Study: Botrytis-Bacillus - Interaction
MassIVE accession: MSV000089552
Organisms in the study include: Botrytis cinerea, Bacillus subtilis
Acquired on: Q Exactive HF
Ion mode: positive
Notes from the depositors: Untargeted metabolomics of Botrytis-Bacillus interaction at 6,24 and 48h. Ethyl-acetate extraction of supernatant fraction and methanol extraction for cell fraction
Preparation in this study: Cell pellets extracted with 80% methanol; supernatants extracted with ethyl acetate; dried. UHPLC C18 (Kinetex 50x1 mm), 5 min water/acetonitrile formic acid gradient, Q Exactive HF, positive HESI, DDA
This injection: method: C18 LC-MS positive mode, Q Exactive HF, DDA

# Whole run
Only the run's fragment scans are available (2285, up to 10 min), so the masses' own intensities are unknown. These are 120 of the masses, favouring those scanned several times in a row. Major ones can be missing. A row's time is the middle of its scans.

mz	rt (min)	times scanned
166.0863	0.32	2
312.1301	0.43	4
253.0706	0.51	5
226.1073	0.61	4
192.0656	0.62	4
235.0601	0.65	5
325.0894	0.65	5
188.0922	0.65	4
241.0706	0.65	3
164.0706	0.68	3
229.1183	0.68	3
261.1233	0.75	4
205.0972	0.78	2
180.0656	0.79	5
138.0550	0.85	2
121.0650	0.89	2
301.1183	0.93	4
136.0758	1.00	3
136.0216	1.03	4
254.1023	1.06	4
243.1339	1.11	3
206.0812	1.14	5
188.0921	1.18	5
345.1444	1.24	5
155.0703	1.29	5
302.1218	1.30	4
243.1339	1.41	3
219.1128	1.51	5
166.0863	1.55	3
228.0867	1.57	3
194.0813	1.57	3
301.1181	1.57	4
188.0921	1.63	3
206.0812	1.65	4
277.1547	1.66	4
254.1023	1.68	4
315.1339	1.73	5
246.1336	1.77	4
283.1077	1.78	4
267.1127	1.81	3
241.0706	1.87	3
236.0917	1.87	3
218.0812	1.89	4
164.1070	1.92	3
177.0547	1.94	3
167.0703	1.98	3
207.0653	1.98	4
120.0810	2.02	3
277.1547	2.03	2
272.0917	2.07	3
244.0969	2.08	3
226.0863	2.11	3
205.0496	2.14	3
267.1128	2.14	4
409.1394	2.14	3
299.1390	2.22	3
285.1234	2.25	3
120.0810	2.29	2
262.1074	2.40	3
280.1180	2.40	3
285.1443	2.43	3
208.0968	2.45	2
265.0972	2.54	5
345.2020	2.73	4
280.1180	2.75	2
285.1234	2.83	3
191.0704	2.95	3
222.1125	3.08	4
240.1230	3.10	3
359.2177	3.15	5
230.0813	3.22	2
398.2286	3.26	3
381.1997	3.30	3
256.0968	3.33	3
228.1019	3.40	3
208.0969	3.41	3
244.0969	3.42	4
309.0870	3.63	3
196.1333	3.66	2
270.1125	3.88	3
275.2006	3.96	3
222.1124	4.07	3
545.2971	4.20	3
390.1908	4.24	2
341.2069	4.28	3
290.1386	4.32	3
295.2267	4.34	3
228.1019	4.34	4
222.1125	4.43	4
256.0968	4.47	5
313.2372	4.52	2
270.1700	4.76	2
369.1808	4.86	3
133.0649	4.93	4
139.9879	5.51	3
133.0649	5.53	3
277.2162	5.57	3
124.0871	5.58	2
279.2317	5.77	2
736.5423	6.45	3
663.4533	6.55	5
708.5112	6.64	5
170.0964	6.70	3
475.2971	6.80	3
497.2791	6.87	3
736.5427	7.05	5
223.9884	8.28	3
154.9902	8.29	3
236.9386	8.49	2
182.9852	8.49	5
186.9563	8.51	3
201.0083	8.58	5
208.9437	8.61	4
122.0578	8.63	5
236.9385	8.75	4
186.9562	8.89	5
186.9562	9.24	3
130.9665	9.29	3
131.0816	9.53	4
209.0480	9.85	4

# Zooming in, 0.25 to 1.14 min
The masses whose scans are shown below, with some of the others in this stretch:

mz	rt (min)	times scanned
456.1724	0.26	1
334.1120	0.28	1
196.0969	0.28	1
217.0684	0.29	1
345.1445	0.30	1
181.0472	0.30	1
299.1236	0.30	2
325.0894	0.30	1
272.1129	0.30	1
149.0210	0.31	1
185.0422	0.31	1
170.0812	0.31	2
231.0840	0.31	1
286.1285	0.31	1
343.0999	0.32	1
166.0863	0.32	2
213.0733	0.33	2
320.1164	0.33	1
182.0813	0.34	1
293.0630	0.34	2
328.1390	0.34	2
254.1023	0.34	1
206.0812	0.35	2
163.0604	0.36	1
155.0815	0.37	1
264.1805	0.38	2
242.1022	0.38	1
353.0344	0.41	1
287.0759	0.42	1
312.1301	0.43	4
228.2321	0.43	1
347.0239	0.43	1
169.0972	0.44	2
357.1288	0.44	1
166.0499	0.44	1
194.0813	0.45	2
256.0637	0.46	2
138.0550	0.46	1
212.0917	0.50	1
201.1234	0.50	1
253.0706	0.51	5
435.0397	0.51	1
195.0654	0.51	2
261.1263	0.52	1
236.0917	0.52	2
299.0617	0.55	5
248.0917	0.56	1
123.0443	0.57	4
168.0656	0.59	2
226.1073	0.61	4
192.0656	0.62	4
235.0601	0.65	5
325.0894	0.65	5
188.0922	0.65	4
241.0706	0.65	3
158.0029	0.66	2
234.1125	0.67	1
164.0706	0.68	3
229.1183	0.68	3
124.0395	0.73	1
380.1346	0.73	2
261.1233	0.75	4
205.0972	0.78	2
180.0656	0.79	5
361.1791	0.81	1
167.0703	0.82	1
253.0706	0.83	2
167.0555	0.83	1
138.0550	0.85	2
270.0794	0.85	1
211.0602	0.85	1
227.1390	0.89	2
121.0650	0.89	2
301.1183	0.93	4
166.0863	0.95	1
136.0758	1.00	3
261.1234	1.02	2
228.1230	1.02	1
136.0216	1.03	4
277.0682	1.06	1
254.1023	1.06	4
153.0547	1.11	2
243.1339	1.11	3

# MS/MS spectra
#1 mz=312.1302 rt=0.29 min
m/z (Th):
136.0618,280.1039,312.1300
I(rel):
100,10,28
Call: C12H18N5O5+; most likely C12H17N5O5 as [M+H]+. No structure assigned. Estimated probability 0.99.
Peaks: 136.0618: C5H6N5+; 280.1039: C11H14N5O4+ (loss of CH4O); 312.1300: precursor

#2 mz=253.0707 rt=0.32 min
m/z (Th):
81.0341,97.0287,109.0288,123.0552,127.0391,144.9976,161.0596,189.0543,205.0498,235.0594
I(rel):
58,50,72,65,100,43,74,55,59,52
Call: Composition C12H13O6+; not identified further. Estimated probability 0.98.
Peaks: 81.0341: C5H5O+; 97.0287: C5H5O2+; 109.0288: C6H5O2+; 127.0391: C6H7O3+; 161.0596: C10H9O2+ (loss of C2H4O4); 189.0543: C11H9O3+ (loss of CH2O2 + H2O); 205.0498: C11H9O4+ (loss of CH4O2)

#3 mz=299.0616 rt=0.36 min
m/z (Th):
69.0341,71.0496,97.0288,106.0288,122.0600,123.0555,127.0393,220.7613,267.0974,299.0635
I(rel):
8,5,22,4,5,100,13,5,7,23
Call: Ranked ion formulas (unconfirmed): C12H16N2O3PS+, score 0.29. Fragments with one fitting formula: 97.0288 C5H5O2+, 69.0341 C4H5O+.

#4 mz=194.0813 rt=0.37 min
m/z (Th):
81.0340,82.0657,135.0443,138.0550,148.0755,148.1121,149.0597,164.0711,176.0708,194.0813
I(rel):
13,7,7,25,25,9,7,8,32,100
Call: Composition C10H12NO3+; not identified further. Estimated probability 0.99.
Peaks: 81.0340: C5H5O+; 82.0657: C5H8N+; 135.0443: C8H7O2+ (loss of C2H5NO); 138.0550: C7H8NO2+ (loss of C3H4O); 148.0755: C9H10NO+ (loss of CH2O2); 149.0597: C9H9O2+ (loss of CH3NO); 164.0711: C9H10NO2+ (loss of CH2O); 176.0708: C10H10NO2+ (loss of H2O); 194.0813: precursor

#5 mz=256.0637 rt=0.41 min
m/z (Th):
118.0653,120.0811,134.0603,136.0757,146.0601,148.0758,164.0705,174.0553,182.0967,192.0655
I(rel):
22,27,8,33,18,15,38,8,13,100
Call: Ranked ion formulas (unconfirmed): C11H14NO4S+, score 0.84. The first would be C11H13NO4S as [M+H]+. Assuming C11H14NO4S+: assigned ions: 192.0655 C10H10NO3+, 174.0553 C10H8NO2+, 164.0705 C9H10NO2+, 148.0758 C9H10NO+, 146.0601 C9H8NO+, 136.0757 C8H10NO+, 134.0603 C8H8NO+, 120.0811 C8H10N+, 118.0653 C8H8N+.

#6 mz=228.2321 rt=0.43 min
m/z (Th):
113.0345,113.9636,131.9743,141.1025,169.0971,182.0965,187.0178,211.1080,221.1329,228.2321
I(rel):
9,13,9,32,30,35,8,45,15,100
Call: Best ion formula, uncertain: C14H30NO+. This scan alone may not settle the call. Much of the strong signal is not assigned to this ion.

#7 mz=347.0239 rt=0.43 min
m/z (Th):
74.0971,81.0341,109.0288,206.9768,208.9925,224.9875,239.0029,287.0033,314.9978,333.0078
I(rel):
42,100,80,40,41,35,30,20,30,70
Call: Mass differences fit CH4O to 314.9978, C2H4O2 to 287.0033. Fragments with one fitting formula: 109.0288 C6H5O2+, 81.0341 C5H5O+, 74.0971 C4H12N+.

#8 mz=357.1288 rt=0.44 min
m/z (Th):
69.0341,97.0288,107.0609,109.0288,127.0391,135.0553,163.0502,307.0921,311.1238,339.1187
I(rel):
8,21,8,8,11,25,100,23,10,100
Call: Best ion formula, uncertain: C15H21N2O8+. Estimated probability 0.82.
Peaks: 69.0341: C4H5O+; 97.0288: C5H5O2+; 107.0609: C6H7N2+; 109.0288: C6H5O2+; 127.0391: C6H7O3+; 135.0553: C7H7N2O+; 163.0502: C8H7N2O2+; 311.1238: C14H19N2O6+ (loss of CH2O2); 339.1187: C15H19N2O7+ (loss of H2O)

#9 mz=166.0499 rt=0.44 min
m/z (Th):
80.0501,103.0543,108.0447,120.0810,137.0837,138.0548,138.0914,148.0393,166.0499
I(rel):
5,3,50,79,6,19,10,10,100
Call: C8H8NO3+; most likely C8H7NO3 as [M+H]+. No structure assigned.

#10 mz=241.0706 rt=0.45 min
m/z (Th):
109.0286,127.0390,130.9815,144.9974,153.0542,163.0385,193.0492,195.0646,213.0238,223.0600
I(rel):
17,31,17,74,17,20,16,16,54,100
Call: Composition C11H13O6+; not identified further. Estimated probability 0.99.
Peaks: 109.0286: C6H5O2+; 127.0390: C6H7O3+; 153.0542: C8H9O3+ (loss of C3H4O3); 163.0385: C9H7O3+ (loss of C2H6O3); 193.0492: C10H9O4+ (loss of CH4O2); 223.0600: C11H11O5+ (loss of H2O)

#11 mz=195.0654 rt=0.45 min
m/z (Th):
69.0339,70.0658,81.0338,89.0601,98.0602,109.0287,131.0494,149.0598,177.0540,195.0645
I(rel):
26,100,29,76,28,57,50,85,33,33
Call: Mass differences fit CH2O2 to 149.0598, CH2O2 + H2O to 131.0494. Fragments with one fitting formula: 109.0287 C6H5O2+, 89.0601 C4H9O2+, 81.0338 C5H5O+, 69.0339 C4H5O+. Often a marker: 89.0601 (polyethylene glycol unit); isomers are possible.

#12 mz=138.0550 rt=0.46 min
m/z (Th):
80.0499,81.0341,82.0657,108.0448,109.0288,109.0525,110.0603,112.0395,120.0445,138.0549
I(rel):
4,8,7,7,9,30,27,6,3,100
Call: Composition C7H8NO2+; not identified further. Estimated probability 1.00.
Peaks: 80.0499: C5H6N+ (loss of C2H2O2); 81.0341: C5H5O+ (loss of C2H3NO); 82.0657: C5H8N+ (loss of C2O2); 108.0448: C6H6NO+ (loss of CH2O); 109.0288: C6H5O2+ (loss of CH3N); 109.0525: C6H7NO+•; 110.0603: C6H8NO+ (loss of CO); 112.0395: C5H6NO2+ (loss of C2H2); 120.0445: C7H6NO+ (loss of H2O); 138.0549: precursor

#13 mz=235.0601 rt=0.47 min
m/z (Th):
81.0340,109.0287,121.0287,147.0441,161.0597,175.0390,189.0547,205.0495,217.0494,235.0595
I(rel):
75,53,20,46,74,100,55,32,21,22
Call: Composition C12H11O5+; not identified further. Estimated probability 1.00.
Peaks: 81.0340: C5H5O+; 109.0287: C6H5O2+; 121.0287: C7H5O2+; 147.0441: C9H7O2+ (loss of C3H4O3); 161.0597: C10H9O2+ (loss of C2H2O3); 175.0390: C10H7O3+ (loss of C2H4O2); 189.0547: C11H9O3+ (loss of CH2O2); 205.0495: C11H9O4+ (loss of CH2O); 217.0494: C12H9O4+ (loss of H2O); 235.0595: precursor

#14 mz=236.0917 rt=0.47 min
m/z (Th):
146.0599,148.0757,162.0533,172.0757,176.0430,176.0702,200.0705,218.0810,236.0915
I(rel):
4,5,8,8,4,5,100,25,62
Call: Composition C12H14NO4+; not identified further. Estimated probability 1.00.
Peaks: 146.0599: C9H8NO+ (loss of C3H6O3); 148.0757: C9H10NO+ (loss of C3H4O3); 172.0757: C11H10NO+ (loss of CH2O2 + H2O); 176.0702: C10H10NO2+ (loss of C2H4O2); 200.0705: C12H10NO2+ (loss of 2 H2O); 218.0810: C12H12NO3+ (loss of H2O); 236.0915: precursor

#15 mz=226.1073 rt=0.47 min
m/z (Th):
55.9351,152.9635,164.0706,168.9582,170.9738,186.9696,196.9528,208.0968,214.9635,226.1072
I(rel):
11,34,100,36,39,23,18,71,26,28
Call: C11H16NO4+; most likely C11H15NO4 as [M+H]+. No structure assigned.

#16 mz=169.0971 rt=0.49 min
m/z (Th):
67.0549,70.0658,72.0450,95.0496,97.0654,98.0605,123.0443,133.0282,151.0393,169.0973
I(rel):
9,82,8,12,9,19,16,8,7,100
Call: Composition C8H13N2O2+; not identified further. May be an in-source fragment. Estimated probability 0.99.
Peaks: 67.0549: C5H7+; 70.0658: C4H8N+ (loss of C4H5NO2); 72.0450: C3H6NO+ (loss of C5H7NO); 95.0496: C6H7O+ (loss of C2H6N2O); 97.0654: C6H9O+ (loss of C2H4N2O); 98.0605: C5H8NO+ (loss of C3H5NO); 123.0443: C7H7O2+ (loss of CH6N2); 169.0973: precursor

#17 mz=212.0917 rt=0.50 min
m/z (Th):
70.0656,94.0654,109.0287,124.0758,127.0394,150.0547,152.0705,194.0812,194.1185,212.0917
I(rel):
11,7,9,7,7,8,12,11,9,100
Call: Composition C10H14NO4+; not identified further. Estimated probability 0.99.
Peaks: 70.0656: C4H8N+; 94.0654: C6H8N+; 109.0287: C6H5O2+; 124.0758: C7H10NO+ (loss of C3H4O3); 127.0394: C6H7O3+ (loss of C4H7NO); 150.0547: C8H8NO2+ (loss of C2H6O2); 152.0705: C8H10NO2+ (loss of C2H4O2); 194.0812: C10H12NO3+ (loss of H2O); 212.0917: precursor

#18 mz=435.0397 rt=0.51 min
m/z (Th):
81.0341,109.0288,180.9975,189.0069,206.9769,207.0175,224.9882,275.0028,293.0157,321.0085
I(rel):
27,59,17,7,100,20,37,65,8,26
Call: Ranked ion formulas (unconfirmed): C11H16KN4O12+, score 0.09. Fragments with one fitting formula: 109.0288 C6H5O2+, 81.0341 C5H5O+.

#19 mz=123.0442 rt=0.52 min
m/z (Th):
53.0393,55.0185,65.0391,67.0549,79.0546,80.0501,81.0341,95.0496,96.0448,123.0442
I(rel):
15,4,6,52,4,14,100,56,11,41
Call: Composition C7H7O2+; not identified further. May be an in-source fragment. Estimated probability 1.00.
Peaks: 53.0393: C4H5+ (loss of C3H2O2); 55.0185: C3H3O+ (loss of C4H4O); 65.0391: C5H5+ (loss of C2H2O2); 67.0549: C5H7+ (loss of C2O2); 79.0546: C6H7+ (loss of CO2); 81.0341: C5H5O+ (loss of C2H2O); 95.0496: C6H7O+ (loss of CO); 123.0442: precursor

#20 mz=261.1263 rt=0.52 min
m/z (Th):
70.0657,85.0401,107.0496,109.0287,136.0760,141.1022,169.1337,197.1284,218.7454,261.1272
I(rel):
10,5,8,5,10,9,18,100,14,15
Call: C11H21N2O3S+; most likely C11H20N2O3S as [M+H]+. No structure assigned. Estimated probability 0.87. Likely class: Carboxylic acids and derivatives. This scan alone may not settle the call.
Peaks: 70.0657: C4H8N+; 85.0401: C3H5N2O+; 107.0496: C7H7O+; 109.0287: C6H5O2+; 136.0760: C8H10NO+; 141.1022: C7H13N2O+; 169.1337: C9H17N2O+ (loss of C2H4O2S); 197.1284: C10H17N2O2+ (loss of CH4OS); 261.1272: precursor

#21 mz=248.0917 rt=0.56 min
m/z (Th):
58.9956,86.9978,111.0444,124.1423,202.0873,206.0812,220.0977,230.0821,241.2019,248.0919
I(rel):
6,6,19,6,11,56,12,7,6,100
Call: Composition C13H14NO4+; not identified further. Estimated probability 0.99.
Peaks: 111.0444: C6H7O2+; 202.0873: C12H12NO2+ (loss of CH2O2); 206.0812: C11H12NO3+ (loss of C2H2O); 220.0977: C12H14NO3+ (loss of CO); 230.0821: C13H12NO3+ (loss of H2O); 248.0919: precursor

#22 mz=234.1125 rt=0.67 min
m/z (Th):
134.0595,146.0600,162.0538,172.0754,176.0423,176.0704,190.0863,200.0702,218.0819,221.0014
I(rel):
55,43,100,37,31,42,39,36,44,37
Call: Best ion formula, uncertain: C13H16NO3+. Estimated probability 0.90.
Chance of each structure for C13H15NO3 [M+H]+: 7-(diethylamino)-4-hydroxy-1-benzopyran-2-one, CCN(CC)c1ccc2c(O)cc(=O)oc2c1: 15%; other: 85%
Peaks: 134.0595: C8H8NO+; 146.0600: C9H8NO+ (loss of C4H8O2); 172.0754: C11H10NO+ (loss of C2H6O2); 176.0704: C10H10NO2+ (loss of C3H6O); 190.0863: C11H12NO2+ (loss of C2H4O); 200.0702: C12H10NO2+; 218.0819: C12H12NO3+ (loss of CH4)

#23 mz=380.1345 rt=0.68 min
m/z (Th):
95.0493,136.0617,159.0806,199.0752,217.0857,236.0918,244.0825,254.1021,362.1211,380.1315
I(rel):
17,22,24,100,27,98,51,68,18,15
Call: Fragments with one fitting formula: 136.0617 C5H6N5+, 95.0493 C6H7O+. Often a marker: 136.0617 (protonated adenine); isomers are possible.

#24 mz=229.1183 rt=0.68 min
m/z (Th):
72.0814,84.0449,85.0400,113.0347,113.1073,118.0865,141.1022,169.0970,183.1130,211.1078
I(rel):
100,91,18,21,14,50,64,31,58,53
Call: Composition C10H17N2O4+; not identified further. Estimated probability 1.00. Likely class: Carboxylic acids and derivatives.
Chance of each structure for C10H16N2O4 [M+H]+: Pyroglutamylvaline, CC(C)C(NC(=O)C1CCC(=O)N1)C(=O)O: 29%; 3-(3,6-dioxo-5-propan-2-ylpiperazin-2-yl)propanoic acid, CC(C)C1NC(=O)C(CCC(=O)O)NC1=O: 7%; other: 64%
Peaks: 72.0814: C4H10N+; 84.0449: C4H6NO+; 85.0400: C3H5N2O+; 113.0347: C4H5N2O2+; 113.1073: C6H13N2+; 118.0865: C5H12NO2+; 141.1022: C7H13N2O+ (loss of C3H4O3); 169.0970: C8H13N2O2+ (loss of C2H4O2); 183.1130: C9H15N2O2+ (loss of CH2O2); 211.1078: C10H15N2O3+ (loss of H2O)

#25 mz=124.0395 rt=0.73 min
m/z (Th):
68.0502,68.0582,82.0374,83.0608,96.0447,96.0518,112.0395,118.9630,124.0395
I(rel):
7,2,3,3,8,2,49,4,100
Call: Composition C6H6NO2+; not identified further. Estimated probability 0.98.
Chance of each structure for C6H5NO2 [M+H]+: 5-hydroxypyridine-2-carbaldehyde, O=Cc1ccc(O)cn1: 10%; 3-hydroxypyridine-2-carbaldehyde, O=Cc1ncccc1O: 4%; 4-oxo-1H-pyridine-2-carbaldehyde, O=Cc1cc(=O)cc[nH]1: 4%; [1,3]dioxolo[4,5-b]pyridine, c1cnc2c(c1)OCO2: 4%; other: 78%
Peaks: 68.0502: C4H6N+ (loss of C2O2); 96.0447: C5H6NO+ (loss of CO); 124.0395: precursor

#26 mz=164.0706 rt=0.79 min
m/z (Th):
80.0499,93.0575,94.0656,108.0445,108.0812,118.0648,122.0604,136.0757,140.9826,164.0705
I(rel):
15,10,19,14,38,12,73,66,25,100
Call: Composition C9H10NO2+; not identified further. Estimated probability 0.99.
Peaks: 80.0499: C5H6N+ (loss of C4H4O2); 93.0575: C6H7N+•; 94.0656: C6H8N+ (loss of C3H2O2); 108.0445: C6H6NO+ (loss of C3H4O); 108.0812: C7H10N+ (loss of C2O2); 118.0648: C8H8N+ (loss of CH2O2); 122.0604: C7H8NO+ (loss of C2H2O); 136.0757: C8H10NO+ (loss of CO); 164.0705: precursor

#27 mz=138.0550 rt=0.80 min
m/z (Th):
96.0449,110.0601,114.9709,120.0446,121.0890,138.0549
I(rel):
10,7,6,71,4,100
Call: Composition C7H8NO2+; not identified further. Estimated probability 1.00.
Peaks: 96.0449: C5H6NO+ (loss of C2H2O); 110.0601: C6H8NO+ (loss of CO); 120.0446: C7H6NO+ (loss of H2O); 138.0549: precursor

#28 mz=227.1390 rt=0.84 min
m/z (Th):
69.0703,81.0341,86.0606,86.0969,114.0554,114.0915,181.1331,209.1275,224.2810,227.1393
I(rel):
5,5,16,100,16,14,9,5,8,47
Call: C11H19N2O3+; most likely C11H18N2O3 as [M+H]+. No structure assigned. Estimated probability 0.95. Likely class: Carboxylic acids and derivatives.
Chance of each structure for C11H18N2O3 [M+H]+: CC(C)CC1NC(=O)C2C(O)CCN2C1=O: 7%; cyclo(L-Leu-L-4-Hyp), CC(C)CC1NC(=O)C2CC(O)CN2C1=O: 6%; CC(C)CC1N=C(O)C2CCC(O)N2C1=O: 4%; other: 83%
Peaks: 69.0703: C5H9+; 81.0341: C5H5O+; 86.0606: C4H8NO+; 86.0969: C5H12N+; 114.0554: C5H8NO2+; 114.0915: C6H12NO+; 181.1331: C10H17N2O+ (loss of CH2O2); 227.1393: precursor

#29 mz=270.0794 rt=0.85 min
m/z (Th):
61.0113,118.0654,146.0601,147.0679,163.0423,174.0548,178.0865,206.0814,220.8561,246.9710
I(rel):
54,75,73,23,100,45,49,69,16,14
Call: Best ion formula, uncertain: C12H16NO4S+. Estimated probability 0.50.
Peaks: 61.0113: C2H5S+; 118.0654: C8H8N+; 146.0601: C9H8NO+; 147.0679: C9H9NO+•; 163.0423: C6H11O3S+; 174.0548: C10H8NO2+; 178.0865: C10H12NO2+ (loss of C2H4O2S); 206.0814: C11H12NO3+ (loss of CH4OS)

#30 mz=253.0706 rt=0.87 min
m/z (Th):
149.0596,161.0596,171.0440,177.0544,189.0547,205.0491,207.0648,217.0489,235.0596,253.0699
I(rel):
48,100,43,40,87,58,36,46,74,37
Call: C12H13O6+; most likely C12H12O6 as [M+H]+. No structure assigned. Estimated probability 0.86.
Peaks: 149.0596: C9H9O2+; 161.0596: C10H9O2+ (loss of C2H4O4); 171.0440: C11H7O2+; 177.0544: C10H9O3+ (loss of C2H4O3); 189.0547: C11H9O3+ (loss of CH2O2 + H2O); 205.0491: C11H9O4+ (loss of CH4O2); 207.0648: C11H11O4+ (loss of CH2O2); 253.0699: precursor

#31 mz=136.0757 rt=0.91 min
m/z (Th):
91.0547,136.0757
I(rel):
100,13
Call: Composition C8H10NO+; not identified further. May be an in-source fragment. Estimated probability 1.00.
Peaks: 91.0547: C7H7+ (loss of CH3NO); 136.0757: precursor

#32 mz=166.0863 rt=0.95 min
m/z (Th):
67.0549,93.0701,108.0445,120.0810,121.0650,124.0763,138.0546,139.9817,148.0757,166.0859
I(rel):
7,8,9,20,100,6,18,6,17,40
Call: Composition C9H12NO2+; not identified further. Estimated probability 1.00.
Peaks: 67.0549: C5H7+ (loss of C4H5NO2); 93.0701: C7H9+ (loss of C2H3NO2); 108.0445: C6H6NO+ (loss of C3H6O); 120.0810: C8H10N+ (loss of CH2O2); 121.0650: C8H9O+ (loss of CH3NO); 124.0763: C7H10NO+ (loss of C2H2O); 138.0546: C7H8NO2+ (loss of C2H4); 148.0757: C9H10NO+ (loss of H2O); 166.0859: precursor

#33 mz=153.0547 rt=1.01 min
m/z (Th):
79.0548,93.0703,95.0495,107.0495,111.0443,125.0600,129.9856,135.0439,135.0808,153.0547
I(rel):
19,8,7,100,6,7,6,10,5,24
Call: Composition C8H9O3+; not identified further. Estimated probability 1.00. Likely class: Phenols.
Peaks: 79.0548: C6H7+ (loss of C2H2O3); 95.0495: C6H7O+ (loss of C2H2O2); 107.0495: C7H7O+ (loss of CH2O2); 111.0443: C6H7O2+ (loss of C2H2O); 125.0600: C7H9O2+ (loss of CO); 135.0439: C8H7O2+ (loss of H2O); 153.0547: precursor

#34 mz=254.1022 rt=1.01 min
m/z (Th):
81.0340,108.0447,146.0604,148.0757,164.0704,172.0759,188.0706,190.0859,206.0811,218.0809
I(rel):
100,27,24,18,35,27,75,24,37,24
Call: C12H16NO5+; most likely C12H15NO5 as [M+H]+. No structure assigned. Estimated probability 0.70.
Chance of each structure for C12H15NO5 [M+H]+: O=Cc1ccc2n1CC1(CC(O)C(CO)O1)OC2: 27%; O=Cc1ccc2n1CC1(CC(O)C(O)CO1)OC2: 15%; O=Cc1ccc2n1CC1(CC2)OC(O)C(CO)O1: 5%; other: 53%
Peaks: 81.0340: C5H5O+; 108.0447: C6H6NO+; 146.0604: C9H8NO+; 148.0757: C9H10NO+; 164.0704: C9H10NO2+ (loss of C3H6O3); 172.0759: C11H10NO+; 188.0706: C11H10NO2+; 190.0859: C11H12NO2+ (loss of CH2O2 + H2O); 206.0811: C11H12NO3+ (loss of CH4O2); 218.0809: C12H12NO3+ (loss of 2 H2O)

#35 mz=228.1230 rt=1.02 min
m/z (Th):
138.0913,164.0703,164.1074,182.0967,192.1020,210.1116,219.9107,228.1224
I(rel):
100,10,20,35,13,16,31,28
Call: Composition C11H18NO4+; not identified further. Estimated probability 0.93.
Chance of each structure for C11H17NO4 [M+H]+: CCOC(=O)C1C(=O)N2CCCCC2C1O: 20%; CC(C)C1OCN2C(=O)C(C)C(O)C12C=O: 7%; other: 73%
Peaks: 138.0913: C8H12NO+ (loss of C3H6O3); 164.0703: C9H10NO2+; 164.1074: C10H14NO+ (loss of CH2O2 + H2O); 192.1020: C11H14NO2+ (loss of 2 H2O); 228.1224: precursor

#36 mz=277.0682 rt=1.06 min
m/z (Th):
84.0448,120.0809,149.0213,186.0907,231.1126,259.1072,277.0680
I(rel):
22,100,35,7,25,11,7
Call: Fragments with one fitting formula: 84.0448 C4H6NO+. Often a marker: 84.0448 (glutamate or glutamine fragment); isomers are possible.

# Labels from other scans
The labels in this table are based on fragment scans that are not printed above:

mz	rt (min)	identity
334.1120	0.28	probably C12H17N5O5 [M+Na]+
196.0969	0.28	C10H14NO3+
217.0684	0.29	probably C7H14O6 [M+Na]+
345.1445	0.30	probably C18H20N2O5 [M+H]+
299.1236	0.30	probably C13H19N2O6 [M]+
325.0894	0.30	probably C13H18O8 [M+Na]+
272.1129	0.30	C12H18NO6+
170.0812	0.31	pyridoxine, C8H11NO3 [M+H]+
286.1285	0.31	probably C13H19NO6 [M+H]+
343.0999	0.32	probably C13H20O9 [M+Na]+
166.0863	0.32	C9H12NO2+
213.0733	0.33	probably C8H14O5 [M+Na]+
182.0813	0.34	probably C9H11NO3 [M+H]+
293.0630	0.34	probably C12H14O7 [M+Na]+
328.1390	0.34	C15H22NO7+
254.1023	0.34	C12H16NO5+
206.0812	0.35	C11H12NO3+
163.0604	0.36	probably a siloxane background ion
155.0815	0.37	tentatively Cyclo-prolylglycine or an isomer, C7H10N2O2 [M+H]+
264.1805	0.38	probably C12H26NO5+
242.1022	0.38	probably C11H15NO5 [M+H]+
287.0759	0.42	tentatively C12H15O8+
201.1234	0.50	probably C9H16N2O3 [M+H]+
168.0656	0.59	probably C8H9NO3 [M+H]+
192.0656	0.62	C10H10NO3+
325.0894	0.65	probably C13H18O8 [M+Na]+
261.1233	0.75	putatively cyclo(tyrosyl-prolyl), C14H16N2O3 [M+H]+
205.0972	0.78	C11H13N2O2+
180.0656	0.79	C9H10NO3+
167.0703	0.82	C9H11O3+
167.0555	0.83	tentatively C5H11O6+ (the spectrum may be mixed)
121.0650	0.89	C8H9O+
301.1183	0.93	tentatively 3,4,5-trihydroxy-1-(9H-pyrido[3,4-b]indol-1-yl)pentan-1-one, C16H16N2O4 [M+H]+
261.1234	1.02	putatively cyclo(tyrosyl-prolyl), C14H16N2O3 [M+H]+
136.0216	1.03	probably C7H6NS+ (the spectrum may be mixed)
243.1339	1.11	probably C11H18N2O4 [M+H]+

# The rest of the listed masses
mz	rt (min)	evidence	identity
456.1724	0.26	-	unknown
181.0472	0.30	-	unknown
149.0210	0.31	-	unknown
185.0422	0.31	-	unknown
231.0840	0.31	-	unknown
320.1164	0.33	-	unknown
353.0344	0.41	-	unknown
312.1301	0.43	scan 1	probably C12H17N5O5 [M+H]+
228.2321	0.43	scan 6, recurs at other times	tentatively C14H30NO+ (the spectrum may be mixed) (perhaps background, or a peak's tail)
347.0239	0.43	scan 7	unknown
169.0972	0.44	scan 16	C8H13N2O2+
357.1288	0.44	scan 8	tentatively C15H21N2O8+
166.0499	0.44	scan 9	probably C8H7NO3 [M+H]+
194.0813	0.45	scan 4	C10H12NO3+
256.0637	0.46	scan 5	unknown
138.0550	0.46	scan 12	C7H8NO2+
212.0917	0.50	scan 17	C10H14NO4+
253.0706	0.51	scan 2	C12H13O6+
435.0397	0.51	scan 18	unknown
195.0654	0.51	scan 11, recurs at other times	unknown (perhaps background, or a peak's tail)
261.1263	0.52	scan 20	probably C11H20N2O3S [M+H]+
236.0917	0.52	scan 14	C12H14NO4+
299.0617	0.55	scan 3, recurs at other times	unknown (perhaps background, or a peak's tail)
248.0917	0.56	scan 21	C13H14NO4+
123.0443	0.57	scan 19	C7H7O2+
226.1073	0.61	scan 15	probably C11H15NO4 [M+H]+
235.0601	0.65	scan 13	C12H11O5+
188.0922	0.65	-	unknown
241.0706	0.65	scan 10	C11H13O6+
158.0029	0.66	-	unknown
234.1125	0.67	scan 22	tentatively C13H16NO3+
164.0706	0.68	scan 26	C9H10NO2+
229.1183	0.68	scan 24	C10H17N2O4+
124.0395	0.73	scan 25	C6H6NO2+
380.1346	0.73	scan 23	unknown
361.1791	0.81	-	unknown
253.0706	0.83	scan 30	probably C12H12O6 [M+H]+
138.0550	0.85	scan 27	C7H8NO2+
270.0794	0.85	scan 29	tentatively C12H16NO4S+
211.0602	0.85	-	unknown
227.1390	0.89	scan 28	probably C11H18N2O3 [M+H]+
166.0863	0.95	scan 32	C9H12NO2+
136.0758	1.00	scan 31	C8H10NO+
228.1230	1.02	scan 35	C11H18NO4+
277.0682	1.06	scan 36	unknown
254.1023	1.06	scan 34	probably C12H15NO5 [M+H]+
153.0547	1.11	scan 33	C8H9O3+